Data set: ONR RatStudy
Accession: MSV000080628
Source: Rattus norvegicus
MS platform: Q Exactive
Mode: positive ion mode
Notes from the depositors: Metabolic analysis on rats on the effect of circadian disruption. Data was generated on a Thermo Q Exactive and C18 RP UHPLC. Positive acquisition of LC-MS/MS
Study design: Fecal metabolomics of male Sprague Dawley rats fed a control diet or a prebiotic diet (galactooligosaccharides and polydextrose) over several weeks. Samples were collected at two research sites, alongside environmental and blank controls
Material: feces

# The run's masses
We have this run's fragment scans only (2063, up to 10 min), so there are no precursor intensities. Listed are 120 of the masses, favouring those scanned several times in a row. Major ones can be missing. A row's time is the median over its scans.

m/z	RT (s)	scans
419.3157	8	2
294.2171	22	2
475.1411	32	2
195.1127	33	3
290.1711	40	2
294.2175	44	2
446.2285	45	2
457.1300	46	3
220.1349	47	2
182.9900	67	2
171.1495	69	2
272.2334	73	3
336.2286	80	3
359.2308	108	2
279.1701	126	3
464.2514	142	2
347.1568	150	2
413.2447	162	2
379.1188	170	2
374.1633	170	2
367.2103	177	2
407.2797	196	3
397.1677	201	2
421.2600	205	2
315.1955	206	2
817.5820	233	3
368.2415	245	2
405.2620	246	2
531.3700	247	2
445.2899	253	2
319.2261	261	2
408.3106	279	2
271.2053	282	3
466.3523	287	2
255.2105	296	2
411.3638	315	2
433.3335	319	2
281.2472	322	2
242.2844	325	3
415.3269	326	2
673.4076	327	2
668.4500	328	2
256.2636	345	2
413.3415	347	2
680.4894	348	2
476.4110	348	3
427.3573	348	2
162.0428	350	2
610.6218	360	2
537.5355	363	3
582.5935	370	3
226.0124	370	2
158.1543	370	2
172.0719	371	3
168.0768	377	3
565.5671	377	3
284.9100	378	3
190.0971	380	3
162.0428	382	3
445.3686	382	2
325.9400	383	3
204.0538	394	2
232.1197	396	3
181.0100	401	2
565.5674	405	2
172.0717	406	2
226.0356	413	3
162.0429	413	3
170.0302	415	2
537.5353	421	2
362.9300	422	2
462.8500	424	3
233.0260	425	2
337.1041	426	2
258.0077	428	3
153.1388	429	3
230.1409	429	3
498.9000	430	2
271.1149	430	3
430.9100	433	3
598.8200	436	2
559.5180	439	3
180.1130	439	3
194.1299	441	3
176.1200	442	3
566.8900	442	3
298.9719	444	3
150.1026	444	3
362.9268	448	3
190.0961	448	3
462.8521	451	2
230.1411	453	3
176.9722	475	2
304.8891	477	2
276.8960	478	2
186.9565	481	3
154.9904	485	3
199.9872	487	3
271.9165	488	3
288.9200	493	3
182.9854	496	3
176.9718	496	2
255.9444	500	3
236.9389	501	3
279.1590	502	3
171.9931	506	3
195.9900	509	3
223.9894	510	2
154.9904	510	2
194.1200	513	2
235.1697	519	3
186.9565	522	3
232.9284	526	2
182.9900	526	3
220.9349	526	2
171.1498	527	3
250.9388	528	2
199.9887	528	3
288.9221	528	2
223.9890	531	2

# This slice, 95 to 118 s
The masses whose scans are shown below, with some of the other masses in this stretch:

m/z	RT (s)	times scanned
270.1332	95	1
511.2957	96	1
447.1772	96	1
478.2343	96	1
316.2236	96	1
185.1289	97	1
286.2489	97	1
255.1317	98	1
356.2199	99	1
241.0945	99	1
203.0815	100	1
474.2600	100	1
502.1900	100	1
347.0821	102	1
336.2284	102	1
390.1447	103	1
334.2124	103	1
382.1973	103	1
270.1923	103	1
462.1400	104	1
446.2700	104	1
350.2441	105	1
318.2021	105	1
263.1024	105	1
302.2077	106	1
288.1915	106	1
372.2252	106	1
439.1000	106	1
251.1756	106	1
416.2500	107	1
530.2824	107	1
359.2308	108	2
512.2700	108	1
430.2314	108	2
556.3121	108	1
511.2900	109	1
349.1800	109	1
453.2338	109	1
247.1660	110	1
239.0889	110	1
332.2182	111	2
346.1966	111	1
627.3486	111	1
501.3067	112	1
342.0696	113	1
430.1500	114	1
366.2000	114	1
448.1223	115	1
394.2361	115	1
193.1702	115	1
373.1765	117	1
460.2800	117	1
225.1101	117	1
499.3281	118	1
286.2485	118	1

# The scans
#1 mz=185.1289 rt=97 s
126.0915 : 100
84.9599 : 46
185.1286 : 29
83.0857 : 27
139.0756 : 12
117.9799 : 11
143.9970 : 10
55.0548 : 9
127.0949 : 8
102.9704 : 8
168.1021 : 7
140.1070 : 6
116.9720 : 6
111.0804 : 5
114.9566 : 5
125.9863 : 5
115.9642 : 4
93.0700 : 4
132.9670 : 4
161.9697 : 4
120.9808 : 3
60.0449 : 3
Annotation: C9H17N2O2+; most likely C9H16N2O2 as [M+H]+. No structure assigned. A better scan would help confirm this. Confidence 0.71.
Assigned peaks: 55.0548: C4H7+ (C5H10N2O2 lost) | 83.0857: C6H11+ (C3H6N2O2 lost) | 93.0700: C7H9+ (C2H8N2O2 lost) | 111.0804: C7H11O+ (C2H6N2O lost) | 126.0915: C7H12NO+ (C2H5NO lost) | 139.0756: C8H11O2+ (CH6N2 lost) | 140.1070: C8H14NO+ (CH3NO lost) | 168.1021: C9H14NO2+ (NH3 lost) | 185.1286: precursor

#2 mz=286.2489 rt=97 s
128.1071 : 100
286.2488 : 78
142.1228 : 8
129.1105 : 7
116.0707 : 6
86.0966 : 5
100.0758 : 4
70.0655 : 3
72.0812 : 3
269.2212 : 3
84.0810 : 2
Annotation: C15H32N3O2+; most likely C15H31N3O2 as [M+H]+. No structure assigned. Confidence 0.86.
Ranked candidates for C15H31N3O2 [M+H]+: CCCC(=O)NCCCCNCCCNC(=O)CCC (in silico) (0.09) | CC(C)C(=O)NCCCCNCCCNC(=O)C(C)C (in silico) (0.06) | other (0.85)
Assigned peaks: 86.0966: C5H12N+ | 116.0707: C5H10NO2+ (C10H22N2 lost) | 128.1071: C7H14NO+ (C8H18N2O lost) | 142.1228: C8H16NO+ (C7H16N2O lost) | 286.2488: precursor

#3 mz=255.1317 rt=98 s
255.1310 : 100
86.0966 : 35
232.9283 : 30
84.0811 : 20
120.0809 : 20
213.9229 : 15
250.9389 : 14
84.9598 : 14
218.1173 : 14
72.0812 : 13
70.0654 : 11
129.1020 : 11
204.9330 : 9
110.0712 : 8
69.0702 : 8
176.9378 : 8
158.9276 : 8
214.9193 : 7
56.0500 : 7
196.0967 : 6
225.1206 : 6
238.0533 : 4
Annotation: Best ion formula, uncertain: C10H20N2NaO4+. Confidence 0.50.
Assigned peaks: 56.0500: C3H6N+ (C7H14NNaO4 lost) | 69.0702: C5H9+ (C5H11N2NaO4 lost) | 70.0654: C4H8N+ (C6H12NNaO4 lost) | 72.0812: C4H10N+ (C6H10NNaO4 lost) | 84.0811: C5H10N+ (C5H10NNaO4 lost) | 86.0966: C5H12N+ (C5H8NNaO4 lost) | 120.0809: C8H10N+ | 129.1020: C6H13N2O+ (C4H7NaO3 lost) | 196.0967: C10H14NO3+ | 225.1206: C9H18N2NaO3+ (CH2O lost) | 255.1310: precursor

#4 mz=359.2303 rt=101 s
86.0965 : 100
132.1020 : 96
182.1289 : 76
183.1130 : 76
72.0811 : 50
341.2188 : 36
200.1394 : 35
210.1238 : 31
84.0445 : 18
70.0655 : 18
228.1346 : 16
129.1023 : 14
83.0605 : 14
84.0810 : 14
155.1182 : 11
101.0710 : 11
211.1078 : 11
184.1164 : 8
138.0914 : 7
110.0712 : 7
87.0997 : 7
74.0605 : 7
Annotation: C16H31N4O5+; most likely C16H30N4O5 as [M+H]+. No structure assigned. Confidence 0.97.
Ranked candidates for C16H30N4O5 [M+H]+: Gln-Val-Leu, CC(C)CC(NC(=O)C(NC(=O)C(N)CCC(N)=O)C(C)C)C(=O)O (0.16) | other (0.84)
Assigned peaks: 70.0655: C4H8N+ | 72.0811: C4H10N+ | 74.0605: C3H8NO+ | 83.0605: C4H7N2+ | 84.0445: C4H6NO+ | 84.0810: C5H10N+ | 86.0965: C5H12N+ | 101.0710: C4H9N2O+ | 110.0712: C5H8N3+ | 129.1023: C6H13N2O+ | 132.1020: C6H14NO2+ | 138.0914: C8H12NO+ | 155.1182: C8H15N2O+ | 182.1289: C9H16N3O+ (C7H15NO4 lost) | 183.1130: C9H15N2O2+ (C7H16N2O3 lost) | 200.1394: C9H18N3O2+ (C7H13NO3 lost) | 210.1238: C10H16N3O2+ (C6H15NO3 lost) | 211.1078: C10H15N2O3+ (C6H16N2O2 lost) | 228.1346: C10H18N3O3+ (C6H13NO2 lost) | 341.2188: C16H29N4O4+ (H2O lost)

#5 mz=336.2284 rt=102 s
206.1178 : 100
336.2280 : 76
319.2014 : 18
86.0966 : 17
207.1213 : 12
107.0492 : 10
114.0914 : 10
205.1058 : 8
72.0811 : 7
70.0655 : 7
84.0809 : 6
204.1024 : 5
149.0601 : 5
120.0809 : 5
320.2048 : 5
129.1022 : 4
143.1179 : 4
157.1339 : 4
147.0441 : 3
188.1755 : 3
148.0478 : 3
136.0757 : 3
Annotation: C18H30N3O3+; most likely C18H29N3O3 as [M+H]+. No structure assigned. Confidence 0.74.
Ranked candidates for C18H29N3O3 [M+H]+: CC(=O)NCCCCNCCCNC(=O)CCc1ccc(O)cc1 (in silico) (0.15) | CC(=O)NCCCNCCCCNC(=O)CCc1ccc(O)cc1 (in silico) (0.03) | other (0.82)
Assigned peaks: 70.0655: C4H8N+ | 72.0811: C4H10N+ | 84.0809: C5H10N+ | 86.0966: C5H12N+ | 107.0492: C7H7O+ | 114.0914: C6H12NO+ | 120.0809: C8H10N+ | 129.1022: C6H13N2O+ | 149.0601: C9H9O2+ (C9H21N3O lost) | 204.1024: C12H14NO2+ (C6H16N2O lost) | 206.1178: C12H16NO2+ (C6H14N2O lost) | 319.2014: C18H27N2O3+ (NH3 lost) | 336.2280: precursor

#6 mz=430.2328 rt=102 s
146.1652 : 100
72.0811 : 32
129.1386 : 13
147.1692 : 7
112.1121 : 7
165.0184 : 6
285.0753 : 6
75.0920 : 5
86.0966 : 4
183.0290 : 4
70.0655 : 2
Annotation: By mass alone: 146.1652 C7H20N3+, 129.1386 C7H17N2+, 112.1121 C7H14N+, 75.0920 C3H11N2+, 72.0811 C4H10N+. Ranked ion formulas (unconfirmed): C23H32N3O5+ 0.37. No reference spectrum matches.

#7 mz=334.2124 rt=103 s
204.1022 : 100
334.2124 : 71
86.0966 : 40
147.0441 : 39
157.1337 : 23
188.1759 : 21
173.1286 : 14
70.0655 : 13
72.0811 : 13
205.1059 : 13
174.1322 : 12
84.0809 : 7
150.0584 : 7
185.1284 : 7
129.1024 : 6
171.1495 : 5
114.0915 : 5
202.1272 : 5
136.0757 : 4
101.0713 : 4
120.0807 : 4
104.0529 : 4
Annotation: C18H28N3O3+; most likely C18H27N3O3 as [M+H]+. No structure assigned. Confidence 0.92.
Ranked candidates for C18H27N3O3 [M+H]+: CC(=O)NCCCCNCCCNC(=O)C=Cc1ccc(O)cc1 (in silico) (0.12) | CC(=O)NCCCNCCCCNC(=O)C=Cc1ccc(O)cc1 (in silico) (0.08) | other (0.80)
Assigned peaks: 70.0655: C4H8N+ | 72.0811: C4H10N+ | 84.0809: C5H10N+ | 86.0966: C5H12N+ | 114.0915: C6H12NO+ | 129.1024: C6H13N2O+ | 136.0757: C8H10NO+ (C10H18N2O2 lost) | 147.0441: C9H7O2+ (C9H21N3O lost) | 157.1337: C8H17N2O+ (C10H11NO2 lost) | 171.1495: C9H19N2O+ (C9H9NO2 lost) | 173.1286: C8H17N2O2+ (C10H11NO lost) | 185.1284: C9H17N2O2+ (C9H11NO lost) | 188.1759: C9H22N3O+ (C9H6O2 lost) | 204.1022: C12H14NO2+ (C6H14N2O lost) | 334.2124: precursor

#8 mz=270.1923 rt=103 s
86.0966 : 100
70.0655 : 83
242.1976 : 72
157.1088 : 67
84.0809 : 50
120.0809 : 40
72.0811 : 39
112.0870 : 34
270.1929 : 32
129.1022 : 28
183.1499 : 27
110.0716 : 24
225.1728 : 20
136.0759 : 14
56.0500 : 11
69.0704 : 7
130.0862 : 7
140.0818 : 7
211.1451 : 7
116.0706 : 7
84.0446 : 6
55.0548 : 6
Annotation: Best ion formula, uncertain: C12H24N5O2+. Confidence 0.79.
Assigned peaks: 55.0548: C4H7+ | 56.0500: C3H6N+ | 69.0704: C5H9+ | 70.0655: C4H8N+ | 72.0811: C4H10N+ (C8H14N4O2 lost) | 84.0446: C4H6NO+ (C8H18N4O lost) | 84.0809: C5H10N+ (C7H14N4O2 lost) | 86.0966: C5H12N+ (C7H12N4O2 lost) | 110.0716: C5H8N3+ (C7H16N2O2 lost) | 112.0870: C5H10N3+ (C7H14N2O2 lost) | 116.0706: C5H10NO2+ (C7H14N4 lost) | 120.0809: C8H10N+ (C4H14N4O2 lost) | 129.1022: C6H13N2O+ (C6H11N3O lost) | 130.0862: C6H12NO2+ (C6H12N4 lost) | 136.0759: C8H10NO+ (C4H14N4O lost) | 140.0818: C6H10N3O+ (C6H14N2O lost) | 157.1088: C6H13N4O+ (C6H11NO lost) | 183.1499: C10H19N2O+ (C2H5N3O lost) | 211.1451: C11H19N2O2+ (CH5N3 lost) | 225.1728: C11H21N4O+ (CH3NO lost) | 242.1976: C11H24N5O+ (CO lost) | 270.1929: precursor

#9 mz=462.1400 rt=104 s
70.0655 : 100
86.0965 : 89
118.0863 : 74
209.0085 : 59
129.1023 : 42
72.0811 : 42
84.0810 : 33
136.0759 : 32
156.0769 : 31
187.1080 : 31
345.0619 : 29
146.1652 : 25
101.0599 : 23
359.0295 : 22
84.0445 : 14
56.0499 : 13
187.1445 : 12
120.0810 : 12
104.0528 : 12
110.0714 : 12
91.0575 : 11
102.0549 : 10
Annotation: By mass alone: 146.1652 C7H20N3+, 120.0810 C8H10N+, 118.0863 C5H12NO2+, 102.0549 C4H8NO2+, 86.0965 C5H12N+, 84.0810 C5H10N+, 84.0445 C4H6NO+, 72.0811 C4H10N+, 70.0655 C4H8N+, 56.0499 C3H6N+. Ranked ion formulas (unconfirmed): C14H28N3O12S+ 0.11. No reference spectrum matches.

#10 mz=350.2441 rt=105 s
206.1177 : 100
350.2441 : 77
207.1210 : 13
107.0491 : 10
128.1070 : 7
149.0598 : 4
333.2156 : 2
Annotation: C19H32N3O3+; most likely C19H31N3O3 as [M+H]+. No structure assigned. Confidence 0.75.
Ranked candidates for C19H31N3O3 [M+H]+: CCC(=O)NCCCCNCCCNC(=O)CCc1ccc(O)cc1 (in silico) (0.17) | other (0.83)
Assigned peaks: 107.0491: C7H7O+ | 128.1070: C7H14NO+ | 149.0598: C9H9O2+ | 206.1177: C12H16NO2+ (C7H16N2O lost) | 350.2441: precursor

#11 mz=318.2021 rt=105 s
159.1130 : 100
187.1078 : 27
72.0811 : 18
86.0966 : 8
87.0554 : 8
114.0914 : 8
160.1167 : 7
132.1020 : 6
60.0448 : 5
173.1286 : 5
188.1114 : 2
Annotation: C14H28N3O5+; most likely C14H27N3O5 as [M+H]+. No structure assigned. Confidence 1.00. Likely class: Carboxylic acids and derivatives.
Ranked candidates for C14H27N3O5 [M+H]+: Ser-Val-Leu, CC(C)CC(NC(=O)C(NC(=O)C(N)CO)C(C)C)C(=O)O (0.15) | Ser-Val-Ile, CCC(C)C(NC(=O)C(NC(=O)C(N)CO)C(C)C)C(=O)O (0.12) | other (0.73)
Assigned peaks: 60.0448: C2H6NO+ | 72.0811: C4H10N+ | 86.0966: C5H12N+ | 87.0554: C3H7N2O+ | 114.0914: C6H12NO+ | 132.1020: C6H14NO2+ (C8H14N2O3 lost) | 159.1130: C7H15N2O2+ (C7H13NO3 lost) | 173.1286: C8H17N2O2+ (C6H11NO3 lost) | 187.1078: C8H15N2O3+ (C6H13NO2 lost)

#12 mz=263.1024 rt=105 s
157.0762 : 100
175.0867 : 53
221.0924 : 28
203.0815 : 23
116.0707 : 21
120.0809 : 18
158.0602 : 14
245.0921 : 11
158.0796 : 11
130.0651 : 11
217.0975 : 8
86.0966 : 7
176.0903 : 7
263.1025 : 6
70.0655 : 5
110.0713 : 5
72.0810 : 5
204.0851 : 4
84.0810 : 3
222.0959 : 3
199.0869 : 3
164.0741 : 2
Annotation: C13H15N2O4+; most likely C13H14N2O4 as [M+H]+. No structure assigned. Confidence 0.97. Likely class: Indoles and derivatives.
Ranked candidates for C13H14N2O4 [M+H]+: CC(=O)N1C(C(=O)O)CC2(O)c3ccccc3NC12 (0.40) | 2-acetamido-3-(2-oxo-1,3-dihydroindol-3-yl)propanoic acid, CC(=O)NC(CC1C(=O)Nc2ccccc21)C(=O)O (0.16) | other (0.44)
Assigned peaks: 70.0655: C4H8N+ (C9H7NO4 lost) | 72.0810: C4H10N+ (C9H5NO4 lost) | 116.0707: C5H10NO2+ (C8H5NO2 lost) | 120.0809: C8H10N+ (C5H5NO4 lost) | 130.0651: C9H8N+ (C4H7NO4 lost) | 157.0762: C10H9N2+ (C3H6O4 lost) | 158.0602: C10H8NO+ (C3H7NO3 lost) | 175.0867: C10H11N2O+ (C3H4O3 lost) | 203.0815: C11H11N2O2+ (C2H4O2 lost) | 217.0975: C12H13N2O2+ (CH2O2 lost) | 221.0924: C11H13N2O3+ (C2H2O lost) | 245.0921: C13H13N2O3+ (H2O lost) | 263.1025: precursor

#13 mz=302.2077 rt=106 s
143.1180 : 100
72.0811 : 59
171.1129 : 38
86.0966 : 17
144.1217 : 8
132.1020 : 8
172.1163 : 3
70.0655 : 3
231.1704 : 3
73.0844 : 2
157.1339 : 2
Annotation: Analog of H-Leu-Ile-OH (CCC(C)C(NC(=O)C(N)CC(C)C)C(=O)O); mass difference +57.0215, +C2H3NO. Formula C14H27N3O4, [M+H]+. Treat the relationship as a lead only.
Assigned peaks: 70.0655: C4H8N+ | 72.0811: C4H10N+ | 86.0966: C5H12N+ | 132.1020: C6H14NO2+ (C8H14N2O2 lost) | 143.1180: C7H15N2O+ (C7H13NO3 lost)

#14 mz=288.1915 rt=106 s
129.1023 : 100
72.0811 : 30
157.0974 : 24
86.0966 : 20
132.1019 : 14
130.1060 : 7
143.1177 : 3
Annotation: C13H26N3O4+; most likely C13H25N3O4 as [M+H]+. No structure assigned. Confidence 1.00. Likely class: Carboxylic acids and derivatives.
Ranked candidates for C13H25N3O4 [M+H]+: Gly-Val-Leu, CC(C)CC(NC(=O)C(NC(=O)CN)C(C)C)C(=O)O (0.32) | Gly-Val-Ile, CCC(C)C(NC(=O)C(NC(=O)CN)C(C)C)C(=O)O (0.07) | other (0.61)
Assigned peaks: 72.0811: C4H10N+ | 86.0966: C5H12N+ | 129.1023: C6H13N2O+ (C7H13NO3 lost) | 132.1019: C6H14NO2+ (C7H12N2O2 lost) | 157.0974: C7H13N2O2+ (C6H13NO2 lost)

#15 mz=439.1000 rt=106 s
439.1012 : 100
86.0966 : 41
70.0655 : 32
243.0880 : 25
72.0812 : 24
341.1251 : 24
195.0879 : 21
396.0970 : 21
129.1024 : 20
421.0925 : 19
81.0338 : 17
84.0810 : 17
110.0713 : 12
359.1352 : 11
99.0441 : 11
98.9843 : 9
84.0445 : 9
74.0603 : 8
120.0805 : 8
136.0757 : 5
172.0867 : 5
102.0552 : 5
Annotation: C17H20N4O8P+; most likely C17H19N4O8P as [M+H]+. No structure assigned. Confidence 0.93. Likely class: Pteridines and derivatives.
Ranked candidates for C17H19N4O8P [M+H]+: Cc1cc2nc3c(O)nc(=O)nc-3n(CC(O)C(O)C3COP(=O)(O)O3)c2cc1C (0.14) | Cc1cc2nc3c(=O)[nH]c(=O)nc-3n(CC(O)C3OP(=O)(O)OCC3O)c2cc1C (in silico) (0.03) | other (0.83)
Assigned peaks: 70.0655: C4H8N+ | 72.0812: C4H10N+ | 74.0603: C3H8NO+ | 81.0338: C5H5O+ | 84.0445: C4H6NO+ | 84.0810: C5H10N+ | 86.0966: C5H12N+ | 98.9843: H4O4P+ | 99.0441: C5H7O2+ | 102.0552: C4H8NO2+ | 110.0713: C5H8N3+ | 120.0805: C8H10N+ | 129.1024: C6H13N2O+ | 136.0757: C8H10NO+ | 172.0867: C10H10N3+ | 341.1251: C17H17N4O4+ (H3PO4 lost) | 359.1352: C17H19N4O5+ (HPO3 lost) | 396.0970: C16H19N3O7P+ (HNCO lost) | 421.0925: C17H18N4O7P+ (H2O lost) | 439.1012: precursor

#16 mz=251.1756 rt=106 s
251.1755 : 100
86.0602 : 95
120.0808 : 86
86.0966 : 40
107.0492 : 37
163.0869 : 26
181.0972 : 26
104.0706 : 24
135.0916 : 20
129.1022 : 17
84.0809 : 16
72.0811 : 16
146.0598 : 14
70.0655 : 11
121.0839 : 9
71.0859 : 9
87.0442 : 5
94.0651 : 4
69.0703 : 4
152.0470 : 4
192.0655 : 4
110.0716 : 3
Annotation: Ion formula C14H23N2O2+; adduct and structure open. Confidence 1.00. Likely class: Carboxylic acids and derivatives.
Assigned peaks: 70.0655: C4H8N+ (C10H15NO2 lost) | 71.0859: C5H11+ (C9H12N2O2 lost) | 72.0811: C4H10N+ (C10H13NO2 lost) | 84.0809: C5H10N+ (C9H13NO2 lost) | 86.0602: C4H8NO+ (C10H15NO lost) | 86.0966: C5H12N+ (C9H11NO2 lost) | 87.0442: C4H7O2+ (C10H16N2 lost) | 94.0651: C6H8N+ (C8H15NO2 lost) | 104.0706: C4H10NO2+ (C10H13N lost) | 107.0492: C7H7O+ (C7H16N2O lost) | 120.0808: C8H10N+ (C6H13NO2 lost) | 129.1022: C6H13N2O+ (C8H10O lost) | 135.0916: C8H11N2+ (C6H12O2 lost) | 163.0869: C9H11N2O+ (C5H12O lost) | 181.0972: C9H13N2O2+ (C5H10 lost) | 251.1755: precursor

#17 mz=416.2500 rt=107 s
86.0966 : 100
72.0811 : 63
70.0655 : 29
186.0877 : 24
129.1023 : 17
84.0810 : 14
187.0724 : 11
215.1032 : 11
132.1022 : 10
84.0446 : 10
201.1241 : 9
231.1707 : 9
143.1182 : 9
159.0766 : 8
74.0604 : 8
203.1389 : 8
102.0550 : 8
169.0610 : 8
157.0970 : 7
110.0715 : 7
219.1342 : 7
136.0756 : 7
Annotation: C18H34N5O6+; most likely C18H33N5O6 as [M+H]+. No structure assigned. Confidence 0.96.
Assigned peaks: 70.0655: C4H8N+ | 72.0811: C4H10N+ | 74.0604: C3H8NO+ | 84.0446: C4H6NO+ | 84.0810: C5H10N+ | 86.0966: C5H12N+ | 102.0550: C4H8NO2+ | 110.0715: C5H8N3+ | 129.1023: C6H13N2O+ | 132.1022: C6H14NO2+ | 136.0756: C8H10NO+ | 143.1182: C7H15N2O+ | 157.0970: C7H13N2O2+ | 159.0766: C6H11N2O3+ | 169.0610: C7H9N2O3+ | 186.0877: C7H12N3O3+ | 187.0724: C7H11N2O4+ | 201.1241: C9H17N2O3+ | 203.1389: C9H19N2O3+ | 215.1032: C9H15N2O4+ | 219.1342: C9H19N2O4+ (C9H15N3O2 lost) | 231.1707: C11H23N2O3+ (C7H11N3O3 lost)

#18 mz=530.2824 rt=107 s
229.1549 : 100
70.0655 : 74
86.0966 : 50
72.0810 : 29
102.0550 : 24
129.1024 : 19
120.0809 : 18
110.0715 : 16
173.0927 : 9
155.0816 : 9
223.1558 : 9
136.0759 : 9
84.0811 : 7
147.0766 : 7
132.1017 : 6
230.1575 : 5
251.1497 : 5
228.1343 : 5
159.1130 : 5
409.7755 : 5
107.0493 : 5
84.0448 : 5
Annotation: C23H40N5O9+; most likely C23H39N5O9 as [M+H]+. No structure assigned. Confidence 0.90. Likely class: Polypeptides.
Assigned peaks: 70.0655: C4H8N+ | 72.0810: C4H10N+ | 84.0448: C4H6NO+ | 84.0811: C5H10N+ | 86.0966: C5H12N+ | 102.0550: C4H8NO2+ | 107.0493: C7H7O+ | 110.0715: C5H8N3+ | 120.0809: C8H10N+ | 129.1024: C6H13N2O+ | 132.1017: C6H14NO2+ | 136.0759: C8H10NO+ | 147.0766: C5H11N2O3+ | 155.0816: C7H11N2O2+ | 159.1130: C7H15N2O2+ | 173.0927: C7H13N2O3+ | 228.1343: C10H18N3O3+ | 229.1549: C11H21N2O3+

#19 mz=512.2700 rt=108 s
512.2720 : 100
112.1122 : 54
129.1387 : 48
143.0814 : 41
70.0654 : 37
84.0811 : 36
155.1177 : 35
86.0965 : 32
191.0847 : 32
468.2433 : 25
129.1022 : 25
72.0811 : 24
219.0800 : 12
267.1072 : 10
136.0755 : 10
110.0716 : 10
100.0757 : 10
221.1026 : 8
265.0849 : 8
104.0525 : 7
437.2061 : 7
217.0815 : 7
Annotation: Ion formula C23H38N5O8+; adduct and structure open. This ion alone may not settle the call. Confidence 0.93.
Assigned peaks: 70.0654: C4H8N+ | 72.0811: C4H10N+ | 84.0811: C5H10N+ | 86.0965: C5H12N+ | 100.0757: C5H10NO+ | 110.0716: C5H8N3+ | 112.1122: C7H14N+ | 129.1022: C6H13N2O+ | 129.1387: C7H17N2+ | 136.0755: C8H10NO+ | 143.0814: C6H11N2O2+ | 155.1177: C8H15N2O+ | 191.0847: C15H11+ | 217.0815: C8H13N2O5+ | 219.0800: C16H11O+ | 468.2433: C21H34N5O7+ (C2H4O lost) | 512.2720: precursor

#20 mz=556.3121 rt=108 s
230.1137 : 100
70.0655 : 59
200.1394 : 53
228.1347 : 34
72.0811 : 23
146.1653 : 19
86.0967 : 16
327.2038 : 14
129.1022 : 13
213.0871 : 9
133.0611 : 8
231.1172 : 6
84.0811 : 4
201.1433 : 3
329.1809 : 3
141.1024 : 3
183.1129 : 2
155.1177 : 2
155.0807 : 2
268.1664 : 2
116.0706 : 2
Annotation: C24H42N7O8+; most likely C24H41N7O8 as [M+H]+. No structure assigned. Confidence 0.96.
Ranked candidates for C24H41N7O8 [M+H]+: CCC(C)C(NC(=O)C(N)CC(N)=O)C(=O)NC(C(=O)N1CCCC1C(=O)NC(CC(N)=O)C(=O)O)C(C)C (in silico) (0.12) | CC(C)CC(NC(=O)C(N)CC(N)=O)C(=O)NC(C(=O)N1CCCC1C(=O)NC(CC(N)=O)C(=O)O)C(C)C (in silico) (0.03) | other (0.85)
Assigned peaks: 70.0655: C4H8N+ | 72.0811: C4H10N+ | 86.0967: C5H12N+ | 129.1022: C6H13N2O+ | 133.0611: C4H9N2O3+ | 146.1653: C7H20N3+ | 200.1394: C9H18N3O2+ | 228.1347: C10H18N3O3+

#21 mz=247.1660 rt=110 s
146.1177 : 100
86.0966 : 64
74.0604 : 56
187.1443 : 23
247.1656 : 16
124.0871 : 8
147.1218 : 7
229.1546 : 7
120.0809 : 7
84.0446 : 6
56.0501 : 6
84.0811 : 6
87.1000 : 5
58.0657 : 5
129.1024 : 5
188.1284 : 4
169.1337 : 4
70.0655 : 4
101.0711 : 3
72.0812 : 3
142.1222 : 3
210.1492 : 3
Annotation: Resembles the [M+H]+ spectrum of Thr-Ile (CCC(C)C(NC(=O)C(N)C(C)O)C(=O)O, m/z 233.1496); the precursor differs by +CH2. That gives C11H22N2O4 ([M+H]+). Probably one more CH2 (methylated form or homolog); the site is not known. The link is tentative.
Assigned peaks: 56.0501: C3H6N+ (C8H17NO4 lost) | 58.0657: C3H8N+ (C8H15NO4 lost) | 70.0655: C4H8N+ (C7H15NO4 lost) | 72.0812: C4H10N+ (C7H13NO4 lost) | 74.0604: C3H8NO+ (C8H15NO3 lost) | 84.0446: C4H6NO+ (C7H17NO3 lost) | 84.0811: C5H10N+ (C6H13NO4 lost) | 86.0966: C5H12N+ (C6H11NO4 lost) | 101.0711: C4H9N2O+ (C7H14O3 lost) | 120.0809: C8H10N+ | 129.1024: C6H13N2O+ (C5H10O3 lost) | 142.1222: C8H16NO+ (C3H7NO3 lost) | 146.1177: C7H16NO2+ (C4H7NO2 lost) | 169.1337: C9H17N2O+ (C2H6O3 lost) | 187.1443: C9H19N2O2+ (C2H4O2 lost) | 229.1546: C11H21N2O3+ (H2O lost) | 247.1656: precursor

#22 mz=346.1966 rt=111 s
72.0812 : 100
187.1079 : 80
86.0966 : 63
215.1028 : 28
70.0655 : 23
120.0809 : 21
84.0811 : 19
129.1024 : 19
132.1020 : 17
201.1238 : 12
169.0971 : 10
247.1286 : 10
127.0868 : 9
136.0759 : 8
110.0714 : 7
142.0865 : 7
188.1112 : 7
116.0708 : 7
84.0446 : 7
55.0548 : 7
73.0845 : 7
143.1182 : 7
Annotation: C15H28N3O6+; most likely C15H27N3O6 as [M+H]+. No structure assigned. Confidence 0.97. Likely class: Polypeptides.
Ranked candidates for C15H27N3O6 [M+H]+: Val-Asp-Ile, CCC(C)C(NC(=O)C(CC(=O)O)NC(=O)C(N)C(C)C)C(=O)O (0.09) | Val-Asp-Leu, CC(C)CC(NC(=O)C(CC(=O)O)NC(=O)C(N)C(C)C)C(=O)O (0.07) | other (0.84)
Assigned peaks: 55.0548: C4H7+ | 70.0655: C4H8N+ | 72.0812: C4H10N+ | 84.0446: C4H6NO+ | 84.0811: C5H10N+ | 86.0966: C5H12N+ | 110.0714: C5H8N3+ | 116.0708: C5H10NO2+ | 120.0809: C8H10N+ | 127.0868: C6H11N2O+ | 129.1024: C6H13N2O+ | 132.1020: C6H14NO2+ | 136.0759: C8H10NO+ | 142.0865: C7H12NO2+ | 143.1182: C7H15N2O+ | 169.0971: C8H13N2O2+ (C7H15NO4 lost) | 187.1079: C8H15N2O3+ (C7H13NO3 lost) | 201.1238: C9H17N2O3+ (C6H11NO3 lost) | 215.1028: C9H15N2O4+ (C6H13NO2 lost) | 247.1286: C10H19N2O5+ (C5H9NO lost)

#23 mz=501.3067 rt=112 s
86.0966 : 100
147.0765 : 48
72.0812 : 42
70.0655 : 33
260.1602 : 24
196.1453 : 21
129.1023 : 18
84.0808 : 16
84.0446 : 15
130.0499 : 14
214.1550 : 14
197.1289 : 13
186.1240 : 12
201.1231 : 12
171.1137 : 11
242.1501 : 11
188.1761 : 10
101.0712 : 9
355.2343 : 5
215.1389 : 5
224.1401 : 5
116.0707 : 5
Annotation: C22H41N6O7+; most likely C22H40N6O7 as [M+H]+. No structure assigned. Confidence 0.97. Likely class: Polypeptides.
Assigned peaks: 70.0655: C4H8N+ | 72.0812: C4H10N+ | 84.0446: C4H6NO+ | 84.0808: C5H10N+ | 86.0966: C5H12N+ | 101.0712: C4H9N2O+ | 116.0707: C5H10NO2+ | 129.1023: C6H13N2O+ | 130.0499: C5H8NO3+ | 147.0765: C5H11N2O3+ | 171.1137: C8H15N2O2+ | 186.1240: C8H16N3O2+ | 188.1761: C9H22N3O+ | 196.1453: C10H18N3O+ | 197.1289: C10H17N2O2+ | 201.1231: C9H17N2O3+ | 214.1550: C10H20N3O2+ | 215.1389: C10H19N2O3+ | 224.1401: C11H18N3O2+ | 242.1501: C11H20N3O3+ | 260.1602: C11H22N3O4+ | 355.2343: C17H31N4O4+ (C5H10N2O3 lost)

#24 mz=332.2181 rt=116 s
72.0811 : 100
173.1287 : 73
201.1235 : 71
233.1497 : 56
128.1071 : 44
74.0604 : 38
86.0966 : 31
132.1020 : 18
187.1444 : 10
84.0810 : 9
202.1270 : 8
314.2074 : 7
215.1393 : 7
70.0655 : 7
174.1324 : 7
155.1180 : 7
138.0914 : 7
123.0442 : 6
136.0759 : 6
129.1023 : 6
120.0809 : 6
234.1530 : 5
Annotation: C15H30N3O5+; most likely C15H29N3O5 as [M+H]+. No structure assigned. Confidence 1.00. Likely class: Polypeptides.
Ranked candidates for C15H29N3O5 [M+H]+: Val-Thr-Leu, CC(C)CC(NC(=O)C(NC(=O)C(N)C(C)C)C(C)O)C(=O)O (0.13) | Val-Thr-Ile, CCC(C)C(NC(=O)C(NC(=O)C(N)C(C)C)C(C)O)C(=O)O (0.05) | other (0.82)
Assigned peaks: 70.0655: C4H8N+ | 72.0811: C4H10N+ | 74.0604: C3H8NO+ | 84.0810: C5H10N+ | 86.0966: C5H12N+ | 120.0809: C8H10N+ | 123.0442: C7H7O2+ | 128.1071: C7H14NO+ | 129.1023: C6H13N2O+ | 132.1020: C6H14NO2+ | 136.0759: C8H10NO+ | 138.0914: C8H12NO+ (C7H18N2O4 lost) | 155.1180: C8H15N2O+ (C7H15NO4 lost) | 173.1287: C8H17N2O2+ (C7H13NO3 lost) | 187.1444: C9H19N2O2+ (C6H11NO3 lost) | 201.1235: C9H17N2O3+ (C6H13NO2 lost) | 215.1393: C10H19N2O3+ (C5H11NO2 lost) | 233.1497: C10H21N2O4+ (C5H9NO lost) | 314.2074: C15H28N3O4+ (H2O lost)

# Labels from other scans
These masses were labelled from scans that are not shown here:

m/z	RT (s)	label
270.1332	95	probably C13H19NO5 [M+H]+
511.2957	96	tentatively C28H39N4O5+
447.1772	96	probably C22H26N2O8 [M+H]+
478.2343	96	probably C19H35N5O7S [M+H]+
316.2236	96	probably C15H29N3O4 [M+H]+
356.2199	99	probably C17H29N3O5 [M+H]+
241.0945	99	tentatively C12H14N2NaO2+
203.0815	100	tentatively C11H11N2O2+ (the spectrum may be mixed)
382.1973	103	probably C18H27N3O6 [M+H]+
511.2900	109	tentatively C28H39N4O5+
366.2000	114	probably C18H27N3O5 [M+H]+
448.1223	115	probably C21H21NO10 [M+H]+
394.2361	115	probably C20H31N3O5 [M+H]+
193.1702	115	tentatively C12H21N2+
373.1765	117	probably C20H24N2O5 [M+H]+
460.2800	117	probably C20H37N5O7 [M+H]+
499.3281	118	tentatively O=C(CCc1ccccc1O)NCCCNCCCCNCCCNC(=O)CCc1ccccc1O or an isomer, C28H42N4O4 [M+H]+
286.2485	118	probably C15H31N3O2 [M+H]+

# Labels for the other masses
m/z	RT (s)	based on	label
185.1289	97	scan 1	probably C9H16N2O2 [M+H]+
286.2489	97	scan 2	probably C15H31N3O2 [M+H]+
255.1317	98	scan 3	tentatively C10H20N2NaO4+
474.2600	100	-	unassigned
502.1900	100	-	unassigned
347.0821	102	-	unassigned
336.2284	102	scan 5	probably C18H29N3O3 [M+H]+
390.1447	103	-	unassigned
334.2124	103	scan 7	probably C18H27N3O3 [M+H]+
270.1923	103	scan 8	tentatively C12H24N5O2+
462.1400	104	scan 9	unassigned
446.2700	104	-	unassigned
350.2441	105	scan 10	probably C19H31N3O3 [M+H]+
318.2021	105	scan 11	probably C14H27N3O5 [M+H]+
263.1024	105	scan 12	probably C13H14N2O4 [M+H]+
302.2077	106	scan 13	probably C14H27N3O4 [M+H]+
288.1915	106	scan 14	probably C13H25N3O4 [M+H]+
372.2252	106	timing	probably [M+Na]+ of the molecule that gives 350.2441 (C19H31N3O3)
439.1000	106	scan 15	probably C17H19N4O8P [M+H]+
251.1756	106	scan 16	C14H23N2O2+
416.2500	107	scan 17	probably C18H33N5O6 [M+H]+
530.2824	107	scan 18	probably C23H39N5O9 [M+H]+
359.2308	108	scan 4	probably C16H30N4O5 [M+H]+
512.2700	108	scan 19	probably C23H38N5O8+
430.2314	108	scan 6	unassigned
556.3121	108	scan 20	probably C24H41N7O8 [M+H]+
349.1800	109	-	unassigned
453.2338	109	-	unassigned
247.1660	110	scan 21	probably C11H22N2O4 [M+H]+
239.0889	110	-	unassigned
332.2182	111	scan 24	probably C15H29N3O5 [M+H]+
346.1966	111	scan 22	probably C15H27N3O6 [M+H]+
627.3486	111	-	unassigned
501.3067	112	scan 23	probably C22H40N6O7 [M+H]+
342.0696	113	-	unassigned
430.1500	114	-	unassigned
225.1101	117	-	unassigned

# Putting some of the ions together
- At 105 s, 2 masses probably come from one molecule, C19H31N3O3: 350.2441 [M+H]+ and 372.2252 [M+Na]+.